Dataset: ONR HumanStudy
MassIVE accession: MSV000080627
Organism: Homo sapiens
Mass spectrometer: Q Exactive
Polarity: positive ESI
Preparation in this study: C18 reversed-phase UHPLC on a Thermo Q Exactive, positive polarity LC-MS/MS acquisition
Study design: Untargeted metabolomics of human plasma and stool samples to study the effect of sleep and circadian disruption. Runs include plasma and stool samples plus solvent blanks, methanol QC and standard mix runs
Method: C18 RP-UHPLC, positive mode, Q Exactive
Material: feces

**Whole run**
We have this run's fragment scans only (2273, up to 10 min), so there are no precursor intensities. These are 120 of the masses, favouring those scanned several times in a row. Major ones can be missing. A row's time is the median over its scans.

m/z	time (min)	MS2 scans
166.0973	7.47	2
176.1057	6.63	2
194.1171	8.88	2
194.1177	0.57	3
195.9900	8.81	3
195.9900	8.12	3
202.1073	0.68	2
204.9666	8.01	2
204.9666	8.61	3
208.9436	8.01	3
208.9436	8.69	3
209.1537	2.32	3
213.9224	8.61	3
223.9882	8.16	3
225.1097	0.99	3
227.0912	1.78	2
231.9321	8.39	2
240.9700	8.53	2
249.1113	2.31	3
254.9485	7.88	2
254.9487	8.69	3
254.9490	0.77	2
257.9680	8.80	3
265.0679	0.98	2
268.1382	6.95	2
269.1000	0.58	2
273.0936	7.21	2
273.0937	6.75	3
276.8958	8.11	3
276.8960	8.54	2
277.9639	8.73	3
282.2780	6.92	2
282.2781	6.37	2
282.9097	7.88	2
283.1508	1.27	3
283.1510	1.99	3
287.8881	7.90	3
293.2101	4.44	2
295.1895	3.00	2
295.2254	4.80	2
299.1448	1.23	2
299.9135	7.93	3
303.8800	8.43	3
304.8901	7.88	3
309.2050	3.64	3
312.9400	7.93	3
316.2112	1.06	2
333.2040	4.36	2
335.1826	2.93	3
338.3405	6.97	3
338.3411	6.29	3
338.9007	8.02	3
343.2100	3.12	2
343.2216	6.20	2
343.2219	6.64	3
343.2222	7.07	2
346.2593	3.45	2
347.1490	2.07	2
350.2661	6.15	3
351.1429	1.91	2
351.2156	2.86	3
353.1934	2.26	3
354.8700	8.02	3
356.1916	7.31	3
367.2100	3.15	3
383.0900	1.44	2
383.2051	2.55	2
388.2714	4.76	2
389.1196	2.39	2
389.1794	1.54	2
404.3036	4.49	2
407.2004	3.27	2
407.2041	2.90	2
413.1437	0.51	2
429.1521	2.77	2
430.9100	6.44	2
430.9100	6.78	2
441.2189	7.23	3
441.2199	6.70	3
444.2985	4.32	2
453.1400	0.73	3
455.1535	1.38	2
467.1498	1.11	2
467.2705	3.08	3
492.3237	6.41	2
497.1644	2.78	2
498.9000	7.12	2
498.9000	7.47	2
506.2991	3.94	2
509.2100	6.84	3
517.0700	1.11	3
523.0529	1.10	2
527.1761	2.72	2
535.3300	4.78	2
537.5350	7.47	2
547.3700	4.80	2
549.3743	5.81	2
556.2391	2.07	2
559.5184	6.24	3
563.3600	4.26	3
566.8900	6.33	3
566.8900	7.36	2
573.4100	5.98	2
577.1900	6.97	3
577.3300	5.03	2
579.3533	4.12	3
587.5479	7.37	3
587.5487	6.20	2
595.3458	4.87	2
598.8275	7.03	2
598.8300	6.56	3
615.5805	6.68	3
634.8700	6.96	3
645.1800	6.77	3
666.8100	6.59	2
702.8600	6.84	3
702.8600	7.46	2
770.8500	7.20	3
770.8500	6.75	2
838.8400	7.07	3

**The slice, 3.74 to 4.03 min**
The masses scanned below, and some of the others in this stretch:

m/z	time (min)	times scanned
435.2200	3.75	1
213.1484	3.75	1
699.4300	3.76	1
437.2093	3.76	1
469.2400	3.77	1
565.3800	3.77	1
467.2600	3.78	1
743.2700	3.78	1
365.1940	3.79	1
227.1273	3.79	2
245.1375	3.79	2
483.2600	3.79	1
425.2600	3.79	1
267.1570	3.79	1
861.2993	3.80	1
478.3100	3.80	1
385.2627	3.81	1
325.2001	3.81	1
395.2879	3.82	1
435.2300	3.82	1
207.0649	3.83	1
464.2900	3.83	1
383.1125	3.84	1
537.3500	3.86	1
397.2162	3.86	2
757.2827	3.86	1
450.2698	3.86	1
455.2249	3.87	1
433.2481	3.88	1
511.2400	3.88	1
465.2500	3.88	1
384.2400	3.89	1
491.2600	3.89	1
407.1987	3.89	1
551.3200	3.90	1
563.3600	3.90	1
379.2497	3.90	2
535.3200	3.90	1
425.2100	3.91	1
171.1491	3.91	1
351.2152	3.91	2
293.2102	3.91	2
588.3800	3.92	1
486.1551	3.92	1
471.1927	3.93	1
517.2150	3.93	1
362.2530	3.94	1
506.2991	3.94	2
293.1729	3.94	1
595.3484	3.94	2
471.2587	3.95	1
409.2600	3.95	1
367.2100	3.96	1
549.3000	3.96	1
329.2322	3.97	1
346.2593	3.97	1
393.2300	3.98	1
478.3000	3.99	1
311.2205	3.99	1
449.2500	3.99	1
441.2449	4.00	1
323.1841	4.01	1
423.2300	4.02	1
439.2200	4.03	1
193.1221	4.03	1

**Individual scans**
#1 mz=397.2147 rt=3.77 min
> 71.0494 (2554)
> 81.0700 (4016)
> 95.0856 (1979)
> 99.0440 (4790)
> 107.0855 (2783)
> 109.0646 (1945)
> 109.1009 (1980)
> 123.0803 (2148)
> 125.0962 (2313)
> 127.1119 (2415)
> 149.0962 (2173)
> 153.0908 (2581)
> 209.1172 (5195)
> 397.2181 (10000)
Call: Tentative formulas, best first: C20H33N2O4S+, score 0.12. By mass alone: 107.0855 C8H11+, 95.0856 C7H11+, 81.0700 C6H9+.

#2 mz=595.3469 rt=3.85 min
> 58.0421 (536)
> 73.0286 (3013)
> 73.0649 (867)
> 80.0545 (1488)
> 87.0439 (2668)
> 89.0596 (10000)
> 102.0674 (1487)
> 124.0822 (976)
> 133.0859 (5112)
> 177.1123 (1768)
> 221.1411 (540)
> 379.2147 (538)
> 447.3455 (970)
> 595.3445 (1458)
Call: Best ion formula, uncertain: C32H51O10+. Another ion of the same compound would help confirm this. Estimated probability 0.89.
Peaks: 73.0286 = C3H5O2+ | 73.0649 = C4H9O+ | 87.0439 = C4H7O2+ | 89.0596 = C4H9O2+ | 133.0859 = C6H13O3+ | 177.1123 = C8H17O4+ | 379.2147 = C21H31O6+ | 447.3455 = C28H47O4+ loss of C4H4O6 | 595.3445 = precursor

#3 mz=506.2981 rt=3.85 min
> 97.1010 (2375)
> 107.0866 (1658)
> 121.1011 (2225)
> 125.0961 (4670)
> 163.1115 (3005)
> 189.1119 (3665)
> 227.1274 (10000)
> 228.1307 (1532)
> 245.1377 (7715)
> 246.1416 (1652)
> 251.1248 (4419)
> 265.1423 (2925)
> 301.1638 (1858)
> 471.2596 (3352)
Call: Best ion formula, uncertain: C24H44NO10+. Estimated probability 0.81.
Peaks: 97.1010 = C7H13+ | 107.0866 = C8H11+ | 121.1011 = C9H13+ | 163.1115 = C11H15O+ | 189.1119 = C9H17O4+ | 227.1274 = C12H19O4+ | 245.1377 = C12H21O5+ | 265.1423 = C15H21O4+ | 301.1638 = C15H25O6+ | 471.2596 = C24H39O9+ loss of H2O + NH3

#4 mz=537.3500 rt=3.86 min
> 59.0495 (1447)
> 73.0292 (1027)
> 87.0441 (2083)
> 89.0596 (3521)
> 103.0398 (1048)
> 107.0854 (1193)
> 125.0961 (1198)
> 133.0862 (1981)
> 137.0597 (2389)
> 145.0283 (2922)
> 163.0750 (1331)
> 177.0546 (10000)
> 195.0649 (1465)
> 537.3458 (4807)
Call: By mass alone: 89.0596 C4H9O2+, 87.0441 C4H7O2+, 73.0292 C3H5O2+, 59.0495 C3H7O+. Possible markers: 89.0596 (polyethylene glycol unit).

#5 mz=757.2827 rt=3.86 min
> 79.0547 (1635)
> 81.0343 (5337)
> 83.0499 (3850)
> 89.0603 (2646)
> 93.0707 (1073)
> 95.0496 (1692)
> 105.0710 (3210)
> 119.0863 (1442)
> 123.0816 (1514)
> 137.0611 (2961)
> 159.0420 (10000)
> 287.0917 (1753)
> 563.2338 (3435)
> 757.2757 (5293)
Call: By mass alone: 123.0816 C8H11O+, 119.0863 C9H11+, 93.0707 C7H9+, 89.0603 C4H9O2+, 79.0547 C6H7+. Possible markers: 89.0603 (polyethylene glycol unit).

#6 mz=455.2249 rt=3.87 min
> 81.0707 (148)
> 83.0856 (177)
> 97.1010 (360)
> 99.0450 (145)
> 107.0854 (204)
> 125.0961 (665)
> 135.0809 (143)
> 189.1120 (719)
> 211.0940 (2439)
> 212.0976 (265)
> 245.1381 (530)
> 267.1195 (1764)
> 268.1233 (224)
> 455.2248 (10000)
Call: Best ion formula, uncertain: C21H36NaO9+.
Peaks: 81.0707 = C6H9+ | 83.0856 = C6H11+ | 97.1010 = C7H13+ | 99.0450 = C5H7O2+ | 107.0854 = C8H11+ | 135.0809 = C9H11O+ | 189.1120 = C9H17O4+ | 211.0940 = C9H16NaO4+ | 267.1195 = C12H20NaO5+ loss of C9H16O4 | 455.2248 = precursor

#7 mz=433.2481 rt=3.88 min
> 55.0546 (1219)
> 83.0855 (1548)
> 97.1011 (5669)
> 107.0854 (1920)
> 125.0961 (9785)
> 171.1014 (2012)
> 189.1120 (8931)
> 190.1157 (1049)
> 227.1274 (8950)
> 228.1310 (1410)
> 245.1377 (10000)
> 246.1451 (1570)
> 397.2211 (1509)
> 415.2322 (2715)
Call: Probably not a sample metabolite as such: magnesium adduct ion, MgC18H39N3O5S+. Estimated probability 0.54.

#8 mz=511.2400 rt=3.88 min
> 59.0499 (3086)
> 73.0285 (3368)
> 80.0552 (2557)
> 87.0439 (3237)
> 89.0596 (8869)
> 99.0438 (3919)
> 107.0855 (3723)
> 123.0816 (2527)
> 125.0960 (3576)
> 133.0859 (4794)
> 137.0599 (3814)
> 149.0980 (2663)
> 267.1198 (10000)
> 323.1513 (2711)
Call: By mass alone: 123.0816 C8H11O+, 107.0855 C8H11+, 89.0596 C4H9O2+, 87.0439 C4H7O2+, 73.0285 C3H5O2+, 59.0499 C3H7O+. Possible markers: 89.0596 (polyethylene glycol unit).

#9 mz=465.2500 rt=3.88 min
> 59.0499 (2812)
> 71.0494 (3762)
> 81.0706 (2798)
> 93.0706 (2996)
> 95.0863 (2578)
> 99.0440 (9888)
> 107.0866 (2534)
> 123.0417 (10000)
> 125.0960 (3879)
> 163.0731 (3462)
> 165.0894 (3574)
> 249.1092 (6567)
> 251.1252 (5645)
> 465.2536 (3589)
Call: Best ion formula, uncertain: C23H38NaO8+. Another ion of the same compound would help confirm this. Estimated probability 0.71.
Peaks: 59.0499 = C3H7O+ | 71.0494 = C4H7O+ | 81.0706 = C6H9+ | 93.0706 = C7H9+ | 95.0863 = C7H11+ | 99.0440 = C5H7O2+ | 107.0866 = C8H11+ | 123.0417 = C5H8NaO2+ | 163.0731 = C8H12NaO2+ | 249.1092 = C12H18NaO4+ | 251.1252 = C12H20NaO4+

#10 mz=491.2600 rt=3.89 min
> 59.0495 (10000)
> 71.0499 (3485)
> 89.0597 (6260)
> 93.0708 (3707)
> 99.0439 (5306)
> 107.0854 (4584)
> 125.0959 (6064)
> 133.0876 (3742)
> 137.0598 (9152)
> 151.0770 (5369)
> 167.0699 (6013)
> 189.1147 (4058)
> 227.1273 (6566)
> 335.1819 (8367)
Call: Ion C25H40NaO8+, likely [M+Na]+ of C25H40O8; structure open. A better scan would help confirm this. Estimated probability 0.72.
Peaks: 59.0495 = C3H7O+ | 71.0499 = C4H7O+ | 89.0597 = C4H9O2+ | 93.0708 = C7H9+ | 99.0439 = C5H7O2+ | 107.0854 = C8H11+ | 137.0598 = C8H9O2+ | 167.0699 = C9H11O3+

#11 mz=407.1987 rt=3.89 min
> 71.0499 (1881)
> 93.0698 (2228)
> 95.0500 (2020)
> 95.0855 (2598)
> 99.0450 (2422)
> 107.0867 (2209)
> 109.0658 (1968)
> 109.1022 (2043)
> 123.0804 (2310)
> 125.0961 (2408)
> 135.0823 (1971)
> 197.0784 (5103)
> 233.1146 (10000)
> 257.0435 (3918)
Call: By mass alone: 109.1022 C8H13+, 107.0867 C8H11+, 95.0855 C7H11+, 93.0698 C7H9+.

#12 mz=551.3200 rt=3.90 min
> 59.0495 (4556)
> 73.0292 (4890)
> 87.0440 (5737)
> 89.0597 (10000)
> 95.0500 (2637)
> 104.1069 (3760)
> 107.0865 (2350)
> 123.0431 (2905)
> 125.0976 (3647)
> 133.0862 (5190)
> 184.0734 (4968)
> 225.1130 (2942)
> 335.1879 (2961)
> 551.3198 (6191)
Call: By mass alone: 107.0865 C8H11+, 104.1069 C5H14NO+, 89.0597 C4H9O2+, 87.0440 C4H7O2+, 73.0292 C3H5O2+, 59.0495 C3H7O+. Possible markers: 104.1069 (choline), 89.0597 (polyethylene glycol unit).

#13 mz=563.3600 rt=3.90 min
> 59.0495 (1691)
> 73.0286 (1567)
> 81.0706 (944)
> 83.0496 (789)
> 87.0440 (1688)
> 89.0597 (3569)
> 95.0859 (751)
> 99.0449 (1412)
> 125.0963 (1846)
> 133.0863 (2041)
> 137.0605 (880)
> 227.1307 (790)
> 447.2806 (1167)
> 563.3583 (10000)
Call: By mass alone: 95.0859 C7H11+, 89.0597 C4H9O2+, 87.0440 C4H7O2+, 81.0706 C6H9+, 73.0286 C3H5O2+, 59.0495 C3H7O+. Possible markers: 89.0597 (polyethylene glycol unit).

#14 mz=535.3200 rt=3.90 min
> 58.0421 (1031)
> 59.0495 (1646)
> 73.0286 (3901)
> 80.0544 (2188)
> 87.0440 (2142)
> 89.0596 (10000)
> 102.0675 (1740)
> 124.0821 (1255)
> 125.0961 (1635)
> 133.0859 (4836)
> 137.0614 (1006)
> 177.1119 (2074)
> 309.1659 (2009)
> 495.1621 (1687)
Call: By mass alone: 89.0596 C4H9O2+, 87.0440 C4H7O2+, 73.0286 C3H5O2+, 59.0495 C3H7O+. Possible markers: 89.0596 (polyethylene glycol unit).

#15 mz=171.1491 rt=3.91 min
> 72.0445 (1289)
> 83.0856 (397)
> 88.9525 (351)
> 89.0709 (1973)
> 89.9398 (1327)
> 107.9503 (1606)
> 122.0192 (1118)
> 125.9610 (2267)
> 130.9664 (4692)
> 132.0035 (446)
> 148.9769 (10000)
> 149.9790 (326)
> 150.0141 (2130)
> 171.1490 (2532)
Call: Best ion formula, uncertain: C9H19N2O+. Some main peaks are unassigned, so the spectrum may be mixed.

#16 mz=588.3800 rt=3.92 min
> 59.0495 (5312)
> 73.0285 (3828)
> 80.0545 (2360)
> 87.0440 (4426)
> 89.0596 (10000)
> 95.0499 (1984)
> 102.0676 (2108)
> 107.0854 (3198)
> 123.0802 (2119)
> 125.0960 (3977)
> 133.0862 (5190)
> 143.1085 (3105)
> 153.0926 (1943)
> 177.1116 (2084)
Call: By mass alone: 107.0854 C8H11+, 89.0596 C4H9O2+, 87.0440 C4H7O2+, 73.0285 C3H5O2+, 59.0495 C3H7O+. Possible markers: 89.0596 (polyethylene glycol unit).

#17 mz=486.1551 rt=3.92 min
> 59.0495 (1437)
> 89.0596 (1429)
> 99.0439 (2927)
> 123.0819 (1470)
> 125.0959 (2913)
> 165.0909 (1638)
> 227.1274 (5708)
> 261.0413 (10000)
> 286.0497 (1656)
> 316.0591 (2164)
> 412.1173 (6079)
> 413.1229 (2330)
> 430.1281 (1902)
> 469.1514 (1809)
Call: Tentative formulas, best first: C28H24NO7+, score 0.16. By mass alone: 123.0819 C8H11O+, 89.0596 C4H9O2+, 59.0495 C3H7O+.

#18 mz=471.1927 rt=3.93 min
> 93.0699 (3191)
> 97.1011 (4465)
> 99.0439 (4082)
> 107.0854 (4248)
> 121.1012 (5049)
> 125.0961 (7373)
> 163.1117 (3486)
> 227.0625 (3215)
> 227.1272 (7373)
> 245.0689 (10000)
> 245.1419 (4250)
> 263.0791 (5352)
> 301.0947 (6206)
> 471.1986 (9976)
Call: By mass alone: 121.1012 C9H13+, 107.0854 C8H11+, 97.1011 C7H13+, 93.0699 C7H9+.

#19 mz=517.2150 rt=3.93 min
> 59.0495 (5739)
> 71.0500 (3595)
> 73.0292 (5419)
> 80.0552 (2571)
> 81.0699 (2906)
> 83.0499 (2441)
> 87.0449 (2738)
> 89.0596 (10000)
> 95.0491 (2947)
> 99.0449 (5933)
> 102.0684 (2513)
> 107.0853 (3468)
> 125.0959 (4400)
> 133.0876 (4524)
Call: By mass alone: 89.0596 C4H9O2+, 87.0449 C4H7O2+, 81.0699 C6H9+, 73.0292 C3H5O2+, 59.0495 C3H7O+. Possible markers: 89.0596 (polyethylene glycol unit).

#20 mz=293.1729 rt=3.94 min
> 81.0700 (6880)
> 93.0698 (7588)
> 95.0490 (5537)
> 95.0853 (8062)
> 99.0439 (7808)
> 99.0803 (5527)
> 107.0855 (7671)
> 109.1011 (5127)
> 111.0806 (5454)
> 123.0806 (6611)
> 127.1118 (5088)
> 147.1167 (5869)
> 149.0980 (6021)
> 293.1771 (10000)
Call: Composition C17H25O4+; not identified further. A better scan would help confirm this. Estimated probability 0.94.
Peaks: 81.0700 = C6H9+ | 93.0698 = C7H9+ | 95.0490 = C6H7O+ loss of C11H18O3 | 95.0853 = C7H11+ loss of C10H14O4 | 99.0439 = C5H7O2+ loss of C12H18O2 | 99.0803 = C6H11O+ loss of C11H14O3 | 107.0855 = C8H11+ loss of C9H14O4 | 109.1011 = C8H13+ loss of C9H12O4 | 111.0806 = C7H11O+ loss of C10H14O3 | 123.0806 = C8H11O+ loss of C9H14O3 | 127.1118 = C8H15O+ loss of C9H10O3 | 147.1167 = C11H15+ loss of C6H10O4 | 293.1771 = precursor

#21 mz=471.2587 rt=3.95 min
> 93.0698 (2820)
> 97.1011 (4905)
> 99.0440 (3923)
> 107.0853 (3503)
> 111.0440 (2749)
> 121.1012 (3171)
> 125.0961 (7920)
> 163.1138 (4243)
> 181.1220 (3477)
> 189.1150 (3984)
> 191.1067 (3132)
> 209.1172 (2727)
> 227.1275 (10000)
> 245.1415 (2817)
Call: Best ion formula, uncertain: C24H39O9+. Estimated probability 0.88.
Peaks: 93.0698 = C7H9+ | 97.1011 = C7H13+ | 99.0440 = C5H7O2+ | 107.0853 = C8H11+ | 111.0440 = C6H7O2+ | 121.1012 = C9H13+ | 181.1220 = C11H17O2+ | 191.1067 = C12H15O2+ | 209.1172 = C12H17O3+ | 227.1275 = C12H19O4+

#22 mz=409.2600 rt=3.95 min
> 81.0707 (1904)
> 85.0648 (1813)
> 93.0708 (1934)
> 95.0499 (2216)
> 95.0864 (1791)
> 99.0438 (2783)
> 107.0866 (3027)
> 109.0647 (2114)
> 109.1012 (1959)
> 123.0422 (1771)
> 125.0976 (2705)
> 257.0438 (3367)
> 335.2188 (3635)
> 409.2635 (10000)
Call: By mass alone: 109.1012 C8H13+, 107.0866 C8H11+, 95.0864 C7H11+, 93.0708 C7H9+, 81.0707 C6H9+.

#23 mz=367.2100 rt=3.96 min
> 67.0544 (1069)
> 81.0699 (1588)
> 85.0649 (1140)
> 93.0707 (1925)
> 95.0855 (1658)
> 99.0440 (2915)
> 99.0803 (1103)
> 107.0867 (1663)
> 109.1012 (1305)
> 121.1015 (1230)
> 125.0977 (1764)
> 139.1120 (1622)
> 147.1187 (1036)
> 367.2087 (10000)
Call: Ion C18H32NaO6+, likely [M+Na]+ of C18H32O6; structure open. Another ion of the same compound would help confirm this. Estimated probability 0.93.
Peaks: 67.0544 = C5H7+ | 81.0699 = C6H9+ | 85.0649 = C5H9O+ | 93.0707 = C7H9+ | 95.0855 = C7H11+ | 99.0440 = C5H7O2+ | 99.0803 = C6H11O+ | 107.0867 = C8H11+ | 109.1012 = C8H13+ | 121.1015 = C9H13+ | 139.1120 = C9H15O+ | 367.2087 = precursor

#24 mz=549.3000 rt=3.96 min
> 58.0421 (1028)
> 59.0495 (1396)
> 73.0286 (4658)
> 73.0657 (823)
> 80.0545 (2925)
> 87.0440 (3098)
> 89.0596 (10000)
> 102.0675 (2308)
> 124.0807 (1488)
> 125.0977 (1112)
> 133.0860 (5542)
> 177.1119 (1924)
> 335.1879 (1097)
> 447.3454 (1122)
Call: By mass alone: 89.0596 C4H9O2+, 87.0440 C4H7O2+, 73.0286 C3H5O2+, 59.0495 C3H7O+. Possible markers: 89.0596 (polyethylene glycol unit).

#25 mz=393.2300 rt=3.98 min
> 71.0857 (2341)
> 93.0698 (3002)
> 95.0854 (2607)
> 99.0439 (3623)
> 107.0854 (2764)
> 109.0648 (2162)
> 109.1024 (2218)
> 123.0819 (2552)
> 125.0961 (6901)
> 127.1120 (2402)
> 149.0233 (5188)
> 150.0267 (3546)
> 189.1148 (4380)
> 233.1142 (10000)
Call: By mass alone: 123.0819 C8H11O+, 109.1024 C8H13+, 107.0854 C8H11+, 93.0698 C7H9+, 71.0857 C5H11+.

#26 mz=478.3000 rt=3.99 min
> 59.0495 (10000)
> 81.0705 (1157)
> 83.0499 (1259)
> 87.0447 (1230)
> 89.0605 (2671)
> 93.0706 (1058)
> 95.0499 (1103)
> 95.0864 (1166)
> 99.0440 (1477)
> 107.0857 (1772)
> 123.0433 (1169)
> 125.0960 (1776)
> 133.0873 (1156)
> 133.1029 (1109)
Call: Ion C23H44NO9+, likely [M+NH4]+ of C23H40O9; structure open. Estimated probability 0.83.
Peaks: 59.0495 = C3H7O+ | 81.0705 = C6H9+ | 83.0499 = C5H7O+ | 87.0447 = C4H7O2+ | 89.0605 = C4H9O2+ | 93.0706 = C7H9+ | 95.0499 = C6H7O+ | 95.0864 = C7H11+ | 99.0440 = C5H7O2+ | 107.0857 = C8H11+ | 123.0433 = C7H7O2+ | 133.0873 = C6H13O3+

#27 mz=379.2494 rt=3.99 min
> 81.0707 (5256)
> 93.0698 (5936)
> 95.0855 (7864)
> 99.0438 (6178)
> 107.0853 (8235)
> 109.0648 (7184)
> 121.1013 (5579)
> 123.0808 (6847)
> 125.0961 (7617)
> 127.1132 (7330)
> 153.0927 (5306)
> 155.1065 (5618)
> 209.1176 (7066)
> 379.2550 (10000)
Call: Ion C22H35O5+, likely [M+H]+ of C22H34O5; structure open. Estimated probability 0.80.
Peaks: 81.0707 = C6H9+ | 93.0698 = C7H9+ | 95.0855 = C7H11+ | 99.0438 = C5H7O2+ | 107.0853 = C8H11+ | 109.0648 = C7H9O+ | 121.1013 = C9H13+ | 123.0808 = C8H11O+ | 127.1132 = C8H15O+ | 155.1065 = C9H15O2+ | 209.1176 = C12H17O3+ loss of C10H18O2

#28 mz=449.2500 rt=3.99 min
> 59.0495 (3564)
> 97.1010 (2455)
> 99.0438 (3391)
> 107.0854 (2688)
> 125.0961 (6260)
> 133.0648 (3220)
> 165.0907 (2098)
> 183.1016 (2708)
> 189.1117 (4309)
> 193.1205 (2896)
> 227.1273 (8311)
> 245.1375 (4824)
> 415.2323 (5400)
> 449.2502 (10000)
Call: Ion C23H38NaO7+, likely [M+Na]+ of C23H38O7; structure open. Estimated probability 0.75.
Peaks: 59.0495 = C3H7O+ | 97.1010 = C7H13+ | 99.0438 = C5H7O2+ | 107.0854 = C8H11+ | 133.0648 = C9H9O+ | 165.0907 = C10H13O2+ | 183.1016 = C10H15O3+ | 189.1117 = C9H17O4+ | 449.2502 = precursor

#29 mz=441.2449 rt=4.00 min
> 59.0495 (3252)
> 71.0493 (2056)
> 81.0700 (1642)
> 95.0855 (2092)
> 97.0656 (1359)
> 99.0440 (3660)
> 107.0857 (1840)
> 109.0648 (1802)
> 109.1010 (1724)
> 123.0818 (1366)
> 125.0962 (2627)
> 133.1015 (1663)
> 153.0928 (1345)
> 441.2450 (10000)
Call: Best ion formula, uncertain: C23H37O8+. May be an in-source fragment. Estimated probability 0.66.
Peaks: 59.0495 = C3H7O+ | 71.0493 = C4H7O+ | 81.0700 = C6H9+ | 95.0855 = C7H11+ | 97.0656 = C6H9O+ | 99.0440 = C5H7O2+ | 107.0857 = C8H11+ | 109.0648 = C7H9O+ | 109.1010 = C8H13+ | 123.0818 = C8H11O+ | 133.1015 = C10H13+ | 441.2450 = precursor

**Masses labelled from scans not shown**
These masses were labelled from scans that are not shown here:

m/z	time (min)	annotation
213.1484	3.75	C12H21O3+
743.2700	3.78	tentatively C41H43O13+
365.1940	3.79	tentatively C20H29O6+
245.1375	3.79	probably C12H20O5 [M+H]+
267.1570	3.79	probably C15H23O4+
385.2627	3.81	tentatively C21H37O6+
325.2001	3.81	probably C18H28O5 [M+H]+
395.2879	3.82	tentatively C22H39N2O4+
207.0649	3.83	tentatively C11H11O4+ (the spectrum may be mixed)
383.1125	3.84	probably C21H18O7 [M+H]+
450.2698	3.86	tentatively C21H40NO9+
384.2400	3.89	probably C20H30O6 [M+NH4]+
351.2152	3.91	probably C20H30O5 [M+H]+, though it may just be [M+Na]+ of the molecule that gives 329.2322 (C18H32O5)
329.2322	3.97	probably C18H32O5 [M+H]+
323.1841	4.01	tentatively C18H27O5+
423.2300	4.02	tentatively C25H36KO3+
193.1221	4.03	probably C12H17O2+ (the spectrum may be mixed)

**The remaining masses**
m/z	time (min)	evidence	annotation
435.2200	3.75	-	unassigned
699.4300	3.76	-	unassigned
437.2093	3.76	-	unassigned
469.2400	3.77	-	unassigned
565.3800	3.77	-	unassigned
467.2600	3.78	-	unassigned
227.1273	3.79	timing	probably [M+H-H2O]+ of the molecule that gives 245.1375 (C12H20O5)
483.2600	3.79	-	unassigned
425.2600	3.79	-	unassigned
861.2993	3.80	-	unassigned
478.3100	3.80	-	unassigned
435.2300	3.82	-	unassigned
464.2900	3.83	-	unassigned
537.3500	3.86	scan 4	unassigned
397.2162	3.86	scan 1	unassigned
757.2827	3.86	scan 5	unassigned
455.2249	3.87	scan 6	tentatively C21H36NaO9+
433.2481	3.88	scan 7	probably a magnesium adduct ion
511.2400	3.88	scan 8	unassigned
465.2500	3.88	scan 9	tentatively C23H38NaO8+
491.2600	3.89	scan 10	probably C25H40O8 [M+Na]+
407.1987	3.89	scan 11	unassigned
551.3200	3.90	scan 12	unassigned
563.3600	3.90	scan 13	unassigned
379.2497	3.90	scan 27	probably C22H34O5 [M+H]+
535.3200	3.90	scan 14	unassigned
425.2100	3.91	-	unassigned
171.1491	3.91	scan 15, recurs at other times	tentatively C9H19N2O+ (the spectrum may be mixed) (perhaps background, or a peak's tail)
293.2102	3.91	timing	probably [M+H-2H2O]+ of the molecule that gives 329.2322 (C18H32O5)
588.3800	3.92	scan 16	unassigned
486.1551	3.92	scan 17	unassigned
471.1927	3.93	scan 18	unassigned
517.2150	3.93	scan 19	unassigned
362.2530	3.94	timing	probably [M+NH4]+ of the molecule that gives 367.2100 (C18H32O6)
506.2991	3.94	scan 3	tentatively C24H44NO10+
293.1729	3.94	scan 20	probably C17H25O4+
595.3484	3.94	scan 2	tentatively C32H51O10+
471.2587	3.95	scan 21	tentatively C24H39O9+
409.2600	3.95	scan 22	unassigned
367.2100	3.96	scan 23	probably C18H32O6 [M+Na]+
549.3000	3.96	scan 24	unassigned
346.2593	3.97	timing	probably [M+NH4]+ of the molecule that gives 329.2322 (C18H32O5)
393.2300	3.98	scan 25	unassigned
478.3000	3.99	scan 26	probably C23H40O9 [M+NH4]+
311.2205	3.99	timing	probably [M+H-H2O]+ of the molecule that gives 329.2322 (C18H32O5)
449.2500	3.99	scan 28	probably C23H38O7 [M+Na]+
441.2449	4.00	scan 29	tentatively C23H37O8+
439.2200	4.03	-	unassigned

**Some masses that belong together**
- At 3.79 min, 2 masses probably come from one molecule, C12H20O5: 245.1375 [M+H]+ and 227.1273 [M+H-H2O]+.
- At 3.96 min, 2 masses probably come from one molecule, C18H32O6: 367.2100 [M+Na]+ and 362.2530 [M+NH4]+.
- At 3.97 min, 4 masses probably come from one molecule, C18H32O5: 329.2322 [M+H]+, 346.2593 [M+NH4]+, 311.2205 [M+H-H2O]+ and 293.2102 [M+H-2H2O]+.